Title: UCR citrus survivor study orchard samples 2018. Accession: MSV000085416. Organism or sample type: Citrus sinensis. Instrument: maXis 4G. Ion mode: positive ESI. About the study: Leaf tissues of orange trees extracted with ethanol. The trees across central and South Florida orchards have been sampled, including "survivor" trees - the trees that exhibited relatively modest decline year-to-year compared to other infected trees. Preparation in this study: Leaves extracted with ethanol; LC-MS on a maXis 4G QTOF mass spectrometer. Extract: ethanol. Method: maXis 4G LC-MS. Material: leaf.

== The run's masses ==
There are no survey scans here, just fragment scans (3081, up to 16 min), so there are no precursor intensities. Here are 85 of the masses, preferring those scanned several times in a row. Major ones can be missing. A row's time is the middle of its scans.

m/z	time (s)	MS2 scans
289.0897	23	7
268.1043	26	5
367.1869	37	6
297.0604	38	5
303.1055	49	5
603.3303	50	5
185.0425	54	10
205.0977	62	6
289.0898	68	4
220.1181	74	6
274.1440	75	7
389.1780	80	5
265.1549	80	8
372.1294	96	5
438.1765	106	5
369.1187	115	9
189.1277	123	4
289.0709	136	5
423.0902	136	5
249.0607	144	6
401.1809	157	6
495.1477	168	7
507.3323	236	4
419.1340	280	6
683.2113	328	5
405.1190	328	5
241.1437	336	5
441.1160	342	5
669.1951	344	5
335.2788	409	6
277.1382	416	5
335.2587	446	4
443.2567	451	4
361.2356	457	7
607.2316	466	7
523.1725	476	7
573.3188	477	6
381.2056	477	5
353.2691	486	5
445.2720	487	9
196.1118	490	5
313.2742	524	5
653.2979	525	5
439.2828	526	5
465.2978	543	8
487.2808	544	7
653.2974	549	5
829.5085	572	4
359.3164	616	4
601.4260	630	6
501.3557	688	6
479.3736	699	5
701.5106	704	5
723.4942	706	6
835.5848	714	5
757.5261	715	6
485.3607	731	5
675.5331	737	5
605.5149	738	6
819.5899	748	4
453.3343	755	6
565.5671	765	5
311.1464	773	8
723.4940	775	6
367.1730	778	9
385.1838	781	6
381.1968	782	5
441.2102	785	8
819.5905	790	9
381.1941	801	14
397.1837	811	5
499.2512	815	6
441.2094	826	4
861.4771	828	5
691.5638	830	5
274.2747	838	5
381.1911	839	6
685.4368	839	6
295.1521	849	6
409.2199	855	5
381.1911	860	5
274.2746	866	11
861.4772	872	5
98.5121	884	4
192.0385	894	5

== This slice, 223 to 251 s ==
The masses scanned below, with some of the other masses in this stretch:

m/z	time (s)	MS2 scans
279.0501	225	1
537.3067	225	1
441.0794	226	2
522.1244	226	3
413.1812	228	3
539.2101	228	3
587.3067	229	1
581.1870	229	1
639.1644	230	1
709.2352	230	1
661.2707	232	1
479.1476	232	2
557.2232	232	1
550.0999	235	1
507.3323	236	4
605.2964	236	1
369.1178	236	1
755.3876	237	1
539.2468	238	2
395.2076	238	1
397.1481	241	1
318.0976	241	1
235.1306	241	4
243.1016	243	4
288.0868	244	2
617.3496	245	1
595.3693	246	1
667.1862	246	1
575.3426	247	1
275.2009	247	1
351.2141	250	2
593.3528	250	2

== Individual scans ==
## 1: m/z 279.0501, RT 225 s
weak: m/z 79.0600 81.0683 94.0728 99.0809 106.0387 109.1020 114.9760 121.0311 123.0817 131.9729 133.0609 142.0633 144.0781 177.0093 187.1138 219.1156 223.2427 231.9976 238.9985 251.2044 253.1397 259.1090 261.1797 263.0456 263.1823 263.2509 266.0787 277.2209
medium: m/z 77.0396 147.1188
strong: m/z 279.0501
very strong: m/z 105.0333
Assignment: Tentative composition C13H11O7+. (p = 0.82).
Annotated peaks: 279.0501 C13H11O7+ (precursor); 105.0333 C7H5O+

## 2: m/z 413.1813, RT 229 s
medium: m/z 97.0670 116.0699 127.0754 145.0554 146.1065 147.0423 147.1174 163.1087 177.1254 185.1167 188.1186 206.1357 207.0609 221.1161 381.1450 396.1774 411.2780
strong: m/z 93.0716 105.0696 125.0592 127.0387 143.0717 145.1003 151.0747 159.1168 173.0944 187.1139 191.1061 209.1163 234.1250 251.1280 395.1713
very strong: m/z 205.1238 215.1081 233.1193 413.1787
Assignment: The ion is C20H29O9+.

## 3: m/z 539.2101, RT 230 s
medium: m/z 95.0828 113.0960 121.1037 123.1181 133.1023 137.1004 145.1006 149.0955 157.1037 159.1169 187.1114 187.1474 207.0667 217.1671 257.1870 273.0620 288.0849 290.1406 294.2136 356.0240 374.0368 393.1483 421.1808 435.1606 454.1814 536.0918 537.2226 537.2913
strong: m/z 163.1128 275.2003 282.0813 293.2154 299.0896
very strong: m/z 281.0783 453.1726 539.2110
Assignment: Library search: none. Formula: undetermined. By mass alone: 159.1169 C12H15+, 145.1006 C11H13+, 113.0960 C7H13O+.

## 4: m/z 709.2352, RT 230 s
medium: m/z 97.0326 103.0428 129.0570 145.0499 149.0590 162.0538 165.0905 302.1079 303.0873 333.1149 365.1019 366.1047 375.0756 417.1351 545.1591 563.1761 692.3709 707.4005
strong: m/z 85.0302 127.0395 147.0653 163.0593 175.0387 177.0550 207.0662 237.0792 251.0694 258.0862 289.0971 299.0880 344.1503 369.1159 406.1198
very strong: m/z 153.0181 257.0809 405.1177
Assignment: C33H41O17+; most likely C33H40O17 as [M+H]+. No structure assigned. (p = 0.75). Class: Flavonoids.
Ranked candidates for C33H40O17 [M+H]+: Melitidin, CC1OC(OC2C(c3cc(O)c4c(c3)OC(c3ccc(O)cc3)CC4=O)OC(COC(=O)CC(C)(O)CC(=O)O)C(O)C2O)C(O)C(O)C1O 0.10; CC1OC(OC2C(Oc3cc(O)c4c(c3)OC(c3ccccc3)CC4=O)OC(COC(=O)CC(C)(O)CC(=O)O)C(O)C2O)C(O)C(O)C1O (in silico) 0.04; something else 0.86
Annotated peaks: 563.1761 C27H31O13+; 405.1177 C20H21O9+; 375.0756 C11H19O14+; 365.1019 C21H17O6+; 303.0873 C16H15O6+; 257.0809 C15H13O4+; 251.0694 C16H11O3+; 177.0550 C10H9O3+; 175.0387 C10H7O3+; 165.0905 C10H13O2+; 163.0593 C6H11O5+; 153.0181 C7H5O4+; 149.0590 C9H9O2+; 147.0653 C6H11O4+; 145.0499 C6H9O4+; 127.0395 C6H7O3+

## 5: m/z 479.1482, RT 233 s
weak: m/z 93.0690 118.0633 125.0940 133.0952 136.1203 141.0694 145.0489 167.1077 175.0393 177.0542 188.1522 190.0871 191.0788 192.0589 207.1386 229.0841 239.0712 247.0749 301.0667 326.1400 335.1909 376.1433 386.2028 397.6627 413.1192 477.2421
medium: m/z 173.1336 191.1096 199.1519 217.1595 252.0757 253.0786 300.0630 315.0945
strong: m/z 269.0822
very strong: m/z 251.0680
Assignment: The ion is C28H24NaO6+. This scan alone may not settle the call. (p = 0.96).
Annotated peaks: 252.0757 C14H13NaO3+•; 251.0680 C14H12NaO3+

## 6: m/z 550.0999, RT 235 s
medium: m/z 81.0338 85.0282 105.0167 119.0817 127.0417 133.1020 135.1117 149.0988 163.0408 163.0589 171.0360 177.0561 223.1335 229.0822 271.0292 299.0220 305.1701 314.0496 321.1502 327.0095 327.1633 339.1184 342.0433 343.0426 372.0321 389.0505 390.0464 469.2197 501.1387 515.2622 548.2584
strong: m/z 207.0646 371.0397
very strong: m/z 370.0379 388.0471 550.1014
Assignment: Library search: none. Formula: undetermined. Precursor loses C6H10O5 to 388.0471. By mass alone: 85.0282 C4H5O2+.

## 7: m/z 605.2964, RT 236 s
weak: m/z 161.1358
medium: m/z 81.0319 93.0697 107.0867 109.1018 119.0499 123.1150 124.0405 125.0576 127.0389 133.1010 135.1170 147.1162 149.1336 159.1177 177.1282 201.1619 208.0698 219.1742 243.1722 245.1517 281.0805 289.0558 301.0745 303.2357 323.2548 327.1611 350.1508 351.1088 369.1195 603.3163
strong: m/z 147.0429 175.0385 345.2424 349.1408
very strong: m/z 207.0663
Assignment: Tentative composition C33H41N4O7+. This spectrum alone may not be enough to confirm it. (p = 0.64).
Annotated peaks: 369.1195 C18H17N4O5+; 351.1088 C18H15N4O4+; 349.1408 C20H19N3O3+•; 345.2424 C22H33O3+; 327.1611 C21H19N4+; 289.0558 C12H9N4O5+; 281.0805 C17H13O4+; 243.1722 C15H21N3+•; 219.1742 C15H23O+; 207.0663 C12H7N4+; 177.1282 C12H17O+; 175.0385 C10H7O3+; 159.1177 C12H15+; 147.1162 C11H15+; 147.0429 C7H5N3O+•; 135.1170 C10H15+; 133.1010 C10H13+; 127.0389 C6H7O3+; 119.0499 C8H7O+; 109.1018 C8H13+; 93.0697 C7H9+

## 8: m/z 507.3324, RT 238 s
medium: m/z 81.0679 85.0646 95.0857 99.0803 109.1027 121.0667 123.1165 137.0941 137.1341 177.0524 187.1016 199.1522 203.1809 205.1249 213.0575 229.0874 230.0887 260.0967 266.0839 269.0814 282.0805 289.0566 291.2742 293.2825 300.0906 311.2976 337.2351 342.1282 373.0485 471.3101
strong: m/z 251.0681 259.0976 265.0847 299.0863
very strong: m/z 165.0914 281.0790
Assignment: Tentative composition C29H47O7+. This scan alone may not settle the call.

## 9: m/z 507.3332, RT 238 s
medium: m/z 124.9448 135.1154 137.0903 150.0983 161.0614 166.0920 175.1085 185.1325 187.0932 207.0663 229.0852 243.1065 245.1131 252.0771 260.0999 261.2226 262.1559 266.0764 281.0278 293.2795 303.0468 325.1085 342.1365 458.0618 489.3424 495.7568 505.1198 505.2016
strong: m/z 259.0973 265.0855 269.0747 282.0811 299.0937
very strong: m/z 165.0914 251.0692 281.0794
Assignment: The ion is C29H47O7+. This scan alone may not settle the call. (p = 0.92).
Annotated peaks: 265.0855 C17H13O3+; 259.0973 C15H15O4+; 252.0771 C16H12O3+•; 251.0692 C16H11O3+; 229.0852 C14H13O3+; 185.1325 C14H17+; 165.0914 C10H13O2+

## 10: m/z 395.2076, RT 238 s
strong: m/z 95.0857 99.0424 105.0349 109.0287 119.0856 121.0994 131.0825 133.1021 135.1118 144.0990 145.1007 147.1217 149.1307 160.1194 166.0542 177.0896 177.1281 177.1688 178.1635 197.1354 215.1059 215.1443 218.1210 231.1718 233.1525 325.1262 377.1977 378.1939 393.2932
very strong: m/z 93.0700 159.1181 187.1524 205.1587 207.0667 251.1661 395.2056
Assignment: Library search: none. Formula: undetermined. Precursor loses H2O to 377.1977, C6H12O6 to 215.1443. By mass alone: 145.1007 C11H13+, 119.0856 C9H11+, 109.0287 C6H5O2+, 95.0857 C7H11+, 93.0700 C7H9+.

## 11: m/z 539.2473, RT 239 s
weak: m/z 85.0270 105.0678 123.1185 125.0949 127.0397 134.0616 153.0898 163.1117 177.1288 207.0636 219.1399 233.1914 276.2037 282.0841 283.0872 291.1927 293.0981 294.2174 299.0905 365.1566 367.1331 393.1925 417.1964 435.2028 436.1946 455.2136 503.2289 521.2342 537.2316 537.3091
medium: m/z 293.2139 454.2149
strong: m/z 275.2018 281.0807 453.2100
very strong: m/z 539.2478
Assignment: Tentative composition C25H40NaO11+. This scan alone may not settle the call. (p = 0.69).
Annotated peaks: 539.2478 C25H40NaO11+ (precursor); 521.2342 C25H38NaO10+ loss of H2O; 435.2028 C23H31O8+; 281.0807 C17H13O4+

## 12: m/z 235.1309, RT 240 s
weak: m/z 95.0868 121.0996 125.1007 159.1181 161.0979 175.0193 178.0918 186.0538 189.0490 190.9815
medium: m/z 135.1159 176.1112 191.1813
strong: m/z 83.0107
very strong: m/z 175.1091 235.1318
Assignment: Tentative composition C12H20NaO3+. This scan alone may not settle the call. (p = 0.83).
Ranked candidates for C12H20O3 [M+Na]+: C=C1CCC(C(C)(C)OC(C)=O)CC1O 0.07; CC(=O)OC(C)(C)C1CCC2(C)OC2C1 0.04; something else 0.89
Annotated peaks: 235.1318 C12H20NaO3+ (precursor); 175.1091 C10H16NaO+ loss of C2H4O2; 135.1159 C10H15+; 83.0107 C2H4NaO2+

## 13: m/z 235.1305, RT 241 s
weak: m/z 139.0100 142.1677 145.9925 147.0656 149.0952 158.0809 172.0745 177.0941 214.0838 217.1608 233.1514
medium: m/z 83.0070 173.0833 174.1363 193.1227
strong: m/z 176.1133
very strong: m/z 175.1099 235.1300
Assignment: Tentative composition C12H20NaO3+. (p = 0.84).
Ranked candidates for C12H20O3 [M+Na]+: C=C1CCC(C(C)(C)OC(C)=O)CC1O 0.10; CC(=O)OC(C)(C)C1CCC2(C)OC2C1 0.06; CC(=O)OC(C)(C)CCC=C(C)C1CO1 (in silico) 0.03; something else 0.81
Annotated peaks: 235.1300 C12H20NaO3+ (precursor); 193.1227 C12H17O2+; 175.1099 C10H16NaO+ loss of C2H4O2

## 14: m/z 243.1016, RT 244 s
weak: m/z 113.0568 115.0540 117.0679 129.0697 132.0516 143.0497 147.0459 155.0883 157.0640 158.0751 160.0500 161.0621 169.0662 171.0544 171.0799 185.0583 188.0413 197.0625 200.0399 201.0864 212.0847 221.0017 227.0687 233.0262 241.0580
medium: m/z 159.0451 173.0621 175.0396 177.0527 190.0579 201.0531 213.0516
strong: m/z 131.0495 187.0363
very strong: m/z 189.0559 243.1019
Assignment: The ion is C15H15O3+. This scan alone may not settle the call.

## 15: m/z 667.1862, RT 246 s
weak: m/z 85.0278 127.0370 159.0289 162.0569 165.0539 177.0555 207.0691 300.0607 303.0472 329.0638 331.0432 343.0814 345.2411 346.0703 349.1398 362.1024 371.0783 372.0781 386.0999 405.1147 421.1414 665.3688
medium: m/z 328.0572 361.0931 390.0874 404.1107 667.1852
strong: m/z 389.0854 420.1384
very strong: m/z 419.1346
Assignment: C30H35O17+; most likely C30H34O17 as [M+H]+. No structure assigned. (p = 0.99). Class: Flavonoids.
Annotated peaks: 667.1852 C30H35O17+ (precursor); 419.1346 C21H23O9+; 389.0854 C19H17O9+

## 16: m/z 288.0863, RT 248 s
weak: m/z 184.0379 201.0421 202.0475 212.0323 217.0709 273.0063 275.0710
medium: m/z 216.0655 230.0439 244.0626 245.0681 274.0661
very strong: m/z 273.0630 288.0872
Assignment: C15H14NO5+; most likely C15H13NO5 as [M+H]+. No structure assigned. (p = 1.00).
Annotated peaks: 288.0872 C15H14NO5+ (precursor); 273.0630 C14H11NO5+•; 230.0439 C12H8NO4+ loss of C3H6O; 216.0655 C12H10NO3+ loss of C3H4O2

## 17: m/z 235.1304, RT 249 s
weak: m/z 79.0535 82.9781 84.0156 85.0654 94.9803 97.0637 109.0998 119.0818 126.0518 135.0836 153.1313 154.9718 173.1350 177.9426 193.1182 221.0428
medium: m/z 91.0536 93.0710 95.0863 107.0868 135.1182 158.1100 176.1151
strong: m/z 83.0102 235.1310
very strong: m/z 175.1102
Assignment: Tentative composition C12H20NaO3+. (p = 0.73).
Annotated peaks: 235.1310 C12H20NaO3+ (precursor); 175.1102 C10H16NaO+ loss of C2H4O2; 95.0863 C7H11+; 91.0536 C7H7+; 83.0102 C2H4NaO2+

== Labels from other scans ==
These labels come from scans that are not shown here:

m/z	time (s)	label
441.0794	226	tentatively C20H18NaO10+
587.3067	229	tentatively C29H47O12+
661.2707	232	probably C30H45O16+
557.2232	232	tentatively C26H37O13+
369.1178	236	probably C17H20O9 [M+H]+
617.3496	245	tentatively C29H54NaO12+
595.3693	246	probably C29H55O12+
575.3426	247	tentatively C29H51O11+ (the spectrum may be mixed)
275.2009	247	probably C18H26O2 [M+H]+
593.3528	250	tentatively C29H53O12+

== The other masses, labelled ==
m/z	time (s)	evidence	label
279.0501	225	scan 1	tentatively C13H11O7+
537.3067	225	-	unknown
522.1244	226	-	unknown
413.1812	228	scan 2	probably C20H29O9+
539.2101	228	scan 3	unknown
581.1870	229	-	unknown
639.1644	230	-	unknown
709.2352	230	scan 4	probably C33H40O17 [M+H]+
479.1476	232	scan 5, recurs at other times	probably C28H24NaO6+ (perhaps background, or a peak's tail)
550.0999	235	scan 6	unknown
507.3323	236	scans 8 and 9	tentatively C29H47O7+
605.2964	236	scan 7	tentatively C33H41N4O7+
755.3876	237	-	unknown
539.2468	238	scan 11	tentatively C25H40NaO11+
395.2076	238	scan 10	unknown
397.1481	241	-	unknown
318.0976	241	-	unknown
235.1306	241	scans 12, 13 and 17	tentatively C12H20NaO3+
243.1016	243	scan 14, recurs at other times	probably C15H15O3+ (perhaps background, or a peak's tail)
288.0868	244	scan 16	probably C15H13NO5 [M+H]+
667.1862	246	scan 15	probably C30H34O17 [M+H]+
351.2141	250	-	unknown